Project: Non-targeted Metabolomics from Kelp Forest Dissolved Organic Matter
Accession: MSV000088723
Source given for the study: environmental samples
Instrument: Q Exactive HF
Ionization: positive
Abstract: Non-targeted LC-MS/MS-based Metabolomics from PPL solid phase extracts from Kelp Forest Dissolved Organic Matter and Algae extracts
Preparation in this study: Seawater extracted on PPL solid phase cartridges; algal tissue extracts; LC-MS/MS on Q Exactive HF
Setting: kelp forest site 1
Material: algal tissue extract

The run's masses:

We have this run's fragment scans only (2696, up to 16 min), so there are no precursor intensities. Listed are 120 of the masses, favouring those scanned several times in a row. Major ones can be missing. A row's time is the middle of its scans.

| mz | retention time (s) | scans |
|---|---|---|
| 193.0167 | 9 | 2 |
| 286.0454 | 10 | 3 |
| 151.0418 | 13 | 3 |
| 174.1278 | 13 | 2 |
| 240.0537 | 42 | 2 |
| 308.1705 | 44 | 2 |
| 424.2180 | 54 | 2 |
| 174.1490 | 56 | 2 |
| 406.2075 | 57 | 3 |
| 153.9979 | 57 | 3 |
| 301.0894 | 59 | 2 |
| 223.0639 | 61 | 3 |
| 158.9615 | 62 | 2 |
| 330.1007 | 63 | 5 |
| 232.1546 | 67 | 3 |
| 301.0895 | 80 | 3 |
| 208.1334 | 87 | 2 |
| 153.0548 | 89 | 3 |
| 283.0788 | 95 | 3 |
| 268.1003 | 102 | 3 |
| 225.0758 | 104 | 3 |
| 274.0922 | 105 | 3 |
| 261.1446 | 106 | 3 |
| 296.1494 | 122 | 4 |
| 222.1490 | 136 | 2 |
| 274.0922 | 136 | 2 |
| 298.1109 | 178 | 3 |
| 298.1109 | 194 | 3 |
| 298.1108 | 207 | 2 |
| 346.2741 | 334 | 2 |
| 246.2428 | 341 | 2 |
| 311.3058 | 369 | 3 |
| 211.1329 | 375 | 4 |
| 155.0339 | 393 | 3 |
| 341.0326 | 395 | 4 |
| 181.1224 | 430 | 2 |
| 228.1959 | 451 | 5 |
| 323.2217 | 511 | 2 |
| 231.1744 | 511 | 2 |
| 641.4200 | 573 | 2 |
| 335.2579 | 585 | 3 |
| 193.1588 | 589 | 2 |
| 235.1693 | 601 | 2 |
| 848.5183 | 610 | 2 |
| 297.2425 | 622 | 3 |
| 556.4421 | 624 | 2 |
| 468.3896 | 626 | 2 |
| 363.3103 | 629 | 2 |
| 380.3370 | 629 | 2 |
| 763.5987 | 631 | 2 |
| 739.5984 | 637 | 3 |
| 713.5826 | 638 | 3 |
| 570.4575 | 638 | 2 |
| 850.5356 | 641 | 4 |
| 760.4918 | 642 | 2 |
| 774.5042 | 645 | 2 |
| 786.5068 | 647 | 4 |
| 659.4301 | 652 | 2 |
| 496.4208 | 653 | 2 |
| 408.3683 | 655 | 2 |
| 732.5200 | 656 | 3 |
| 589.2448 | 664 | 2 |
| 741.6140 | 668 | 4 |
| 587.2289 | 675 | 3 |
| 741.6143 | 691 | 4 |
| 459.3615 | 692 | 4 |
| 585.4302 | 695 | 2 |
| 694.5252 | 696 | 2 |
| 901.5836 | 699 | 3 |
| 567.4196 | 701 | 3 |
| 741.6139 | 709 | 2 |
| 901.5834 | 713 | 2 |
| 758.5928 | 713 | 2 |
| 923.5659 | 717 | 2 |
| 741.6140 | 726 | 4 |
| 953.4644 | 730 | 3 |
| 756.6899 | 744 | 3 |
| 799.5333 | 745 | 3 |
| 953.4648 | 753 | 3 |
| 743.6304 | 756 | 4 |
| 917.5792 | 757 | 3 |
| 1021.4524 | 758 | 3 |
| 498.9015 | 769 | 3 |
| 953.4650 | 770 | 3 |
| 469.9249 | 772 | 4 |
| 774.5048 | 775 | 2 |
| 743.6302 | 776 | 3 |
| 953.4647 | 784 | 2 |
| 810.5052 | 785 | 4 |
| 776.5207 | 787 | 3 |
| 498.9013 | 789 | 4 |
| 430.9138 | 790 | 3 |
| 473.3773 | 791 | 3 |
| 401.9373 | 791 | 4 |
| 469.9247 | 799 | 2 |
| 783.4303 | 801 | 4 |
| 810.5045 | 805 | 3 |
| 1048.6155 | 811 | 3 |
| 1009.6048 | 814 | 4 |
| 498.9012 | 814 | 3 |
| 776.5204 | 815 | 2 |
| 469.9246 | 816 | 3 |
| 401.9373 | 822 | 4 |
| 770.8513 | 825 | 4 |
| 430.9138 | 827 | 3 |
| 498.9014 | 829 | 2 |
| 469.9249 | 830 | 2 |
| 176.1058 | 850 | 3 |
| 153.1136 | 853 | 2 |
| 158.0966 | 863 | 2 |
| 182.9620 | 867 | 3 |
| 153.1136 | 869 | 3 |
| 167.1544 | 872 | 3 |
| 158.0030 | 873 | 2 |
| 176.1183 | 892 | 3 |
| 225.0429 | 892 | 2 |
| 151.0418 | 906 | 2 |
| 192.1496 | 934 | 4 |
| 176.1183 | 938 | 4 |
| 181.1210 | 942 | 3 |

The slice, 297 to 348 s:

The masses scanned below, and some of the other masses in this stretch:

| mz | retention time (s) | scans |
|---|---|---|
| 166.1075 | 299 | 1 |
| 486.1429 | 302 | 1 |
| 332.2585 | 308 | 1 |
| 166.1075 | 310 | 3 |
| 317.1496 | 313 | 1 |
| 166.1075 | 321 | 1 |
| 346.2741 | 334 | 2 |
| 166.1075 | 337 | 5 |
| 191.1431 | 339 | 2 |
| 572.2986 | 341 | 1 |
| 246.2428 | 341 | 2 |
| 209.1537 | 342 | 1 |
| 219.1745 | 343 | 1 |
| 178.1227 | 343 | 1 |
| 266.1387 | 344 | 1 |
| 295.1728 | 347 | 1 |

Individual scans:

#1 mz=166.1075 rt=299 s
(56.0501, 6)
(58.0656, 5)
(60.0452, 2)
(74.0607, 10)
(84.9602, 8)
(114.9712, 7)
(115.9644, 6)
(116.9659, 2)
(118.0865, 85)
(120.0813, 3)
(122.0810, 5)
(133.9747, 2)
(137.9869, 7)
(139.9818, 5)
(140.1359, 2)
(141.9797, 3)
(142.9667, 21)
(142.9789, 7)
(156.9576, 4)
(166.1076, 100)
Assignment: Ion formula C6H16NO4+; adduct and structure open.
Chance of each structure for C6H15NO4 [M+H]+: 2-hydroxy-N,N-bis(2-hydroxyethyl)ethanamine oxide, [O-][N+](CCO)(CCO)CCO, p=0.45; none of these, p=0.55
Annotated peaks: 56.0501 C3H6N+; 58.0656 C3H8N+; 74.0607 C3H8NO+ loss of C3H8O3; 118.0865 C5H12NO2+ loss of CH4O2; 122.0810 C4H12NO3+ loss of C2H4O; 166.1076 C6H16NO4+ precursor

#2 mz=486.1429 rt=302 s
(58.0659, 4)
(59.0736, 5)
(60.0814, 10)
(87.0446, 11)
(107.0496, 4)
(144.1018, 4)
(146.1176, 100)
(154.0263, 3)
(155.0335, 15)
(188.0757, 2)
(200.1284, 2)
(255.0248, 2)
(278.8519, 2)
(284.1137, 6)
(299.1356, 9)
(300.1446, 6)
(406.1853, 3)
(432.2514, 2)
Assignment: By mass alone: 146.1176 C7H16NO2+, 87.0446 C4H7O2+, 60.0814 C3H10N+.

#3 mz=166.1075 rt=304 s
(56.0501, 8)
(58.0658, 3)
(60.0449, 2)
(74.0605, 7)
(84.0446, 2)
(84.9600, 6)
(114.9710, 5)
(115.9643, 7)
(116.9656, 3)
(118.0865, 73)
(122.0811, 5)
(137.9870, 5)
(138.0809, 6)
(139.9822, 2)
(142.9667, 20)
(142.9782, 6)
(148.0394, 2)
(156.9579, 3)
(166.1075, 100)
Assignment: Ion formula C6H16NO4+; adduct and structure open.
Chance of each structure for C6H15NO4 [M+H]+: 2-hydroxy-N,N-bis(2-hydroxyethyl)ethanamine oxide, [O-][N+](CCO)(CCO)CCO, p=0.45; none of these, p=0.55
Annotated peaks: 56.0501 C3H6N+; 58.0658 C3H8N+; 74.0605 C3H8NO+ loss of C3H8O3; 118.0865 C5H12NO2+ loss of CH4O2; 122.0811 C4H12NO3+ loss of C2H4O; 166.1075 C6H16NO4+ precursor

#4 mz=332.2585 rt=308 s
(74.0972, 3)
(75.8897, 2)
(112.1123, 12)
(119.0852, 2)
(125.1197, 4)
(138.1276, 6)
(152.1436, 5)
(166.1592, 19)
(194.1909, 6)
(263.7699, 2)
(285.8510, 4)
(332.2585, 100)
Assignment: Ion formula C21H34NO2+; adduct and structure open.
Annotated peaks: 74.0972 C4H12N+; 112.1123 C7H14N+; 119.0852 C9H11+; 138.1276 C9H16N+; 152.1436 C10H18N+; 166.1592 C11H20N+; 194.1909 C13H24N+; 332.2585 C21H34NO2+ precursor

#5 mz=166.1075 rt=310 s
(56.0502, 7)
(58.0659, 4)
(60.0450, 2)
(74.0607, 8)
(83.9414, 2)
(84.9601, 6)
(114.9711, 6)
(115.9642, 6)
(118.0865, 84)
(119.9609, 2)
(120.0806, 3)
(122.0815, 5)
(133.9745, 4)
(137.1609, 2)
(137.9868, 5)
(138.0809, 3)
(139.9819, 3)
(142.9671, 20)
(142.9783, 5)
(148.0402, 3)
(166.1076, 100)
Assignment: Ion formula C6H16NO4+; adduct and structure open.
Chance of each structure for C6H15NO4 [M+H]+: 2-hydroxy-N,N-bis(2-hydroxyethyl)ethanamine oxide, [O-][N+](CCO)(CCO)CCO, p=0.45; none of these, p=0.55
Annotated peaks: 56.0502 C3H6N+; 58.0659 C3H8N+; 74.0607 C3H8NO+ loss of C3H8O3; 118.0865 C5H12NO2+ loss of CH4O2; 122.0815 C4H12NO3+ loss of C2H4O; 166.1076 C6H16NO4+ precursor

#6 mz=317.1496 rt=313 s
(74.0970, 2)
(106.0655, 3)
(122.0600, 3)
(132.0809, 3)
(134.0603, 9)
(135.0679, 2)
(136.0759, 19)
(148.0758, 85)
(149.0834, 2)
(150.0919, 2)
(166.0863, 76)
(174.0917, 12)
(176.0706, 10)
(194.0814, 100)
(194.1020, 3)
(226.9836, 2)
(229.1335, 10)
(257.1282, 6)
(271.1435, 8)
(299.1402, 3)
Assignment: Likely formula C17H20N2O4 ([M+H]+, ion C17H21N2O4+).
Chance of each structure for C17H20N2O4 [M+H]+: Cc1c(C=O)[nH]c(Cc2[nH]c(C=O)c(C)c2CCC(=O)O)c1C (in silico), p=0.13; Cc1c(C=O)[nH]c(Cc2[nH]c(C=O)c(CCC(=O)O)c2C)c1C (in silico), p=0.03; none of these, p=0.84
Annotated peaks: 134.0603 C8H8NO+; 136.0759 C8H10NO+; 148.0758 C9H10NO+; 166.0863 C9H12NO2+; 174.0917 C11H12NO+; 176.0706 C10H10NO2+; 194.0814 C10H12NO3+; 229.1335 C14H17N2O+ loss of C3H4O3

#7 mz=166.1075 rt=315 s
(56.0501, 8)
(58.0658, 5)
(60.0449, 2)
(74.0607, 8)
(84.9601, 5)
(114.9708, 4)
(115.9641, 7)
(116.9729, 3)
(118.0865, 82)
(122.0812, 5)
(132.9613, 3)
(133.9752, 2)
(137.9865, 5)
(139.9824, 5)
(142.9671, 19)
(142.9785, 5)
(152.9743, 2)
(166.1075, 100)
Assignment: Ion formula C6H16NO4+; adduct and structure open.
Chance of each structure for C6H15NO4 [M+H]+: 2-hydroxy-N,N-bis(2-hydroxyethyl)ethanamine oxide, [O-][N+](CCO)(CCO)CCO, p=0.45; none of these, p=0.55
Annotated peaks: 56.0501 C3H6N+; 58.0658 C3H8N+; 74.0607 C3H8NO+ loss of C3H8O3; 118.0865 C5H12NO2+ loss of CH4O2; 122.0812 C4H12NO3+ loss of C2H4O; 166.1075 C6H16NO4+ precursor

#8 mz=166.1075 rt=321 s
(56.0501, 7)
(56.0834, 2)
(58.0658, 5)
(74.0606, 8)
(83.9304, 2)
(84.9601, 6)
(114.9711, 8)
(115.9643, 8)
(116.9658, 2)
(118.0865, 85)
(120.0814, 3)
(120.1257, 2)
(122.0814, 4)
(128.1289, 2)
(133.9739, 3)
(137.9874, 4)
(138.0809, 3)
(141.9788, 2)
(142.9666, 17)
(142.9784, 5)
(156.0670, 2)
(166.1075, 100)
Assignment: Ion formula C6H16NO4+; adduct and structure open.
Chance of each structure for C6H15NO4 [M+H]+: 2-hydroxy-N,N-bis(2-hydroxyethyl)ethanamine oxide, [O-][N+](CCO)(CCO)CCO, p=0.45; none of these, p=0.55
Annotated peaks: 56.0501 C3H6N+; 58.0658 C3H8N+; 74.0606 C3H8NO+ loss of C3H8O3; 118.0865 C5H12NO2+ loss of CH4O2; 122.0814 C4H12NO3+ loss of C2H4O; 166.1075 C6H16NO4+ precursor

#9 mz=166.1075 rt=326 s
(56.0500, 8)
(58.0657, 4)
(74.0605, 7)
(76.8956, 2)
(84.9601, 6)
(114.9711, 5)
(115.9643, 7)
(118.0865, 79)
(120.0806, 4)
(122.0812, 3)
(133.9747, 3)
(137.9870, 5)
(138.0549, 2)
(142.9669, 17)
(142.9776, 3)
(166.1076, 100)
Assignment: Ion formula C6H16NO4+; adduct and structure open.
Chance of each structure for C6H15NO4 [M+H]+: 2-hydroxy-N,N-bis(2-hydroxyethyl)ethanamine oxide, [O-][N+](CCO)(CCO)CCO, p=0.45; none of these, p=0.55
Annotated peaks: 56.0500 C3H6N+; 58.0657 C3H8N+; 74.0605 C3H8NO+ loss of C3H8O3; 118.0865 C5H12NO2+ loss of CH4O2; 122.0812 C4H12NO3+ loss of C2H4O; 166.1076 C6H16NO4+ precursor

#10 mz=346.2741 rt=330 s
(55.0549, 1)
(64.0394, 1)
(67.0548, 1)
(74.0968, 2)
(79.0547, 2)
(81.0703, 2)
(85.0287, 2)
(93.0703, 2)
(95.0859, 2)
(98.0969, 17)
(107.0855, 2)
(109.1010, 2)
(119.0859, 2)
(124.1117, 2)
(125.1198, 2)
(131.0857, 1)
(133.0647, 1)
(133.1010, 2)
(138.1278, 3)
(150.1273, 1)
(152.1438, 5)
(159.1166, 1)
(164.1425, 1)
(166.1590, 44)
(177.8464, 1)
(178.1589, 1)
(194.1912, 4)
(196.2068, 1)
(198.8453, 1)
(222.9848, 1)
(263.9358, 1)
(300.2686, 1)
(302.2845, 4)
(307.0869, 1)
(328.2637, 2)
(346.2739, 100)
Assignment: Ion formula C22H36NO2+; adduct and structure open.
Annotated peaks: 79.0547 C6H7+; 81.0703 C6H9+; 93.0703 C7H9+; 98.0969 C6H12N+; 107.0855 C8H11+; 109.1010 C8H13+; 124.1117 C8H14N+; 138.1278 C9H16N+; 152.1438 C10H18N+; 166.1590 C11H20N+; 194.1912 C13H24N+; 302.2845 C21H36N+ loss of CO2; 328.2637 C22H34NO+ loss of H2O; 346.2739 C22H36NO2+ precursor

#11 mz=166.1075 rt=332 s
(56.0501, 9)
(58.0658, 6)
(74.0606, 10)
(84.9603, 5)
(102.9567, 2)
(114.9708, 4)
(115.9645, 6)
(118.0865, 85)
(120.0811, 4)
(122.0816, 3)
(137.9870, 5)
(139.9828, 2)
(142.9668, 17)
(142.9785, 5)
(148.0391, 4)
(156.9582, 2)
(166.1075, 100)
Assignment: Ion formula C6H16NO4+; adduct and structure open.
Chance of each structure for C6H15NO4 [M+H]+: 2-hydroxy-N,N-bis(2-hydroxyethyl)ethanamine oxide, [O-][N+](CCO)(CCO)CCO, p=0.45; none of these, p=0.55
Annotated peaks: 56.0501 C3H6N+; 58.0658 C3H8N+; 74.0606 C3H8NO+ loss of C3H8O3; 118.0865 C5H12NO2+ loss of CH4O2; 122.0816 C4H12NO3+ loss of C2H4O; 166.1075 C6H16NO4+ precursor

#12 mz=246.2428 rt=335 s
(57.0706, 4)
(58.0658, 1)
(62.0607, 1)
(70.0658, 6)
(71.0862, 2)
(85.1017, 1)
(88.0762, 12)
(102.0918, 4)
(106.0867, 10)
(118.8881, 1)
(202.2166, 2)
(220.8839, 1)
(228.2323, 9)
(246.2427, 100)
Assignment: Ion formula C14H32NO2+; adduct and structure open.
Annotated peaks: 57.0706 C4H9+; 71.0862 C5H11+; 85.1017 C6H13+; 202.2166 C12H28NO+ loss of C2H4O; 228.2323 C14H30NO+ loss of H2O; 246.2427 C14H32NO2+ precursor

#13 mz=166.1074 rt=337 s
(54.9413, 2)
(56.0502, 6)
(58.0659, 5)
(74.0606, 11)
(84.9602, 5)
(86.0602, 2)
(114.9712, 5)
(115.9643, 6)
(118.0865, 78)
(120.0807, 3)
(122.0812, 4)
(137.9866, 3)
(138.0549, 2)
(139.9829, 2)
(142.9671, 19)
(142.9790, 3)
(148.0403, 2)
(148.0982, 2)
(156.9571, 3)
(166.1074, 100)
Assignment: Ion formula C6H16NO4+; adduct and structure open.
Chance of each structure for C6H15NO4 [M+H]+: 2-hydroxy-N,N-bis(2-hydroxyethyl)ethanamine oxide, [O-][N+](CCO)(CCO)CCO, p=0.45; none of these, p=0.55
Annotated peaks: 56.0502 C3H6N+; 58.0659 C3H8N+; 74.0606 C3H8NO+ loss of C3H8O3; 118.0865 C5H12NO2+ loss of CH4O2; 122.0812 C4H12NO3+ loss of C2H4O; 166.1074 C6H16NO4+ precursor

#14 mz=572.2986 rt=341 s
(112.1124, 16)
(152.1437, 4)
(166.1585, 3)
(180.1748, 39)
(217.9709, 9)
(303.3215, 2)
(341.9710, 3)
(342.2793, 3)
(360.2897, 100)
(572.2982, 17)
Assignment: Candidate ion formulas, none certain: C28H47NO9P+, score 0.66. The first would be C28H46NO9P as [M+H]+. If C28H47NO9P+: assigned ions: 360.2897 C23H38NO2+, 217.9709 C2H5NO9P+, 180.1748 C12H22N+, 112.1124 C7H14N+.

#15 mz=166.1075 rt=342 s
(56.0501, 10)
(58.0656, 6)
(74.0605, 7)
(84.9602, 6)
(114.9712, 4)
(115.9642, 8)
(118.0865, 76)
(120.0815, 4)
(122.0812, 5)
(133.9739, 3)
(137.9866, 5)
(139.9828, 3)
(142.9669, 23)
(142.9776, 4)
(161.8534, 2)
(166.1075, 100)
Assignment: Ion formula C6H16NO4+; adduct and structure open.
Chance of each structure for C6H15NO4 [M+H]+: 2-hydroxy-N,N-bis(2-hydroxyethyl)ethanamine oxide, [O-][N+](CCO)(CCO)CCO, p=0.45; none of these, p=0.55
Annotated peaks: 56.0501 C3H6N+; 58.0656 C3H8N+; 74.0605 C3H8NO+ loss of C3H8O3; 118.0865 C5H12NO2+ loss of CH4O2; 122.0812 C4H12NO3+ loss of C2H4O; 166.1075 C6H16NO4+ precursor

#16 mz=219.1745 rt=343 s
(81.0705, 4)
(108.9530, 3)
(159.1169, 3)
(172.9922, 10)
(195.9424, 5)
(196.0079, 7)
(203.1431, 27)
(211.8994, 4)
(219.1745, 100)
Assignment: Ion formula C15H23O+; adduct and structure open.
Chance of each structure for C15H22O [M+H]+: 2-[1-methyl-2,4-bis(prop-1-en-2-yl)cyclohexyl]ethenone, C=C(C)C1CCC(C)(C=C=O)C(C(=C)C)C1, p=0.11; none of these, p=0.89
Annotated peaks: 81.0705 C6H9+; 159.1169 C12H15+ loss of C3H8O; 203.1431 C14H19O+ loss of CH4; 219.1745 C15H23O+ precursor

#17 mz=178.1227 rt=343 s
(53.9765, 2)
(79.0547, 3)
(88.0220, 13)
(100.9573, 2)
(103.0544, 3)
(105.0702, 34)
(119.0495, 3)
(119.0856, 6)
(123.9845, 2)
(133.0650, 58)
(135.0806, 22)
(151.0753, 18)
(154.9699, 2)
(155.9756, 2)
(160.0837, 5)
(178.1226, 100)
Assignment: Ion formula C11H16NO+; adduct and structure open.
Annotated peaks: 79.0547 C6H7+ loss of C5H9NO; 103.0544 C8H7+ loss of C3H9NO; 105.0702 C8H9+ loss of C3H7NO; 119.0495 C8H7O+ loss of C3H9N; 119.0856 C9H11+ loss of C2H5NO; 133.0650 C9H9O+ loss of C2H7N; 135.0806 C9H11O+ loss of C2H5N; 178.1226 C11H16NO+ precursor

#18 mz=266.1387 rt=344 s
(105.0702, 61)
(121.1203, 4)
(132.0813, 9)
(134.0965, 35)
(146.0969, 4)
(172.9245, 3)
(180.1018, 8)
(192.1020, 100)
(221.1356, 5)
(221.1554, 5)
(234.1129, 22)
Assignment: Ion formula C14H20NO4+; adduct and structure open.
Annotated peaks: 105.0702 C8H9+; 132.0813 C9H10N+; 134.0965 C9H12N+; 146.0969 C10H12N+; 180.1018 C10H14NO2+ loss of C4H6O2; 192.1020 C11H14NO2+ loss of C3H6O2; 234.1129 C13H16NO3+ loss of CH4O

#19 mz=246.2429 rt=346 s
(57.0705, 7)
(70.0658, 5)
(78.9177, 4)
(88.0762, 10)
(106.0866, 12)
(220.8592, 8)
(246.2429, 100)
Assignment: Ion formula C14H32NO2+; adduct and structure open.
Annotated peaks: 57.0705 C4H9+; 246.2429 C14H32NO2+ precursor

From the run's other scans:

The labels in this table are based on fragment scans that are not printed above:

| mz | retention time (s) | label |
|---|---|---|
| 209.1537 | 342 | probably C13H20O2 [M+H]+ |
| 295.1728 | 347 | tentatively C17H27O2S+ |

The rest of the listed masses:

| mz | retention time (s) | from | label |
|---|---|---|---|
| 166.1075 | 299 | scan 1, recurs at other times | C6H16NO4+ (perhaps background, or a peak's tail) |
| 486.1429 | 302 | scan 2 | unknown |
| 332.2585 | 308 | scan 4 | C21H34NO2+ |
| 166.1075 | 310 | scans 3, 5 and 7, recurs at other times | C6H16NO4+ (perhaps background, or a peak's tail) |
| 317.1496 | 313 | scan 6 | probably C17H20N2O4 [M+H]+ |
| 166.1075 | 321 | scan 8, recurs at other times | C6H16NO4+ (perhaps background, or a peak's tail) |
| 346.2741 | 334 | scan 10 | C22H36NO2+ |
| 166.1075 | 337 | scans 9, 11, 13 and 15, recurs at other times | C6H16NO4+ (perhaps background, or a peak's tail) |
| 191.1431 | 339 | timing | probably [M+H-H2O]+ of the molecule that gives 209.1537 (C13H20O2) |
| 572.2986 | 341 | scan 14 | unknown |
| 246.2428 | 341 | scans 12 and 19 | C14H32NO2+ |
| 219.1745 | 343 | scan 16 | C15H23O+ |
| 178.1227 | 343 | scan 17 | C11H16NO+ |
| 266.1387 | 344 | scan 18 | C14H20NO4+ |

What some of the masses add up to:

- At 342 s, 2 masses probably come from one molecule, C13H20O2: 209.1537 [M+H]+ and 191.1431 [M+H-H2O]+.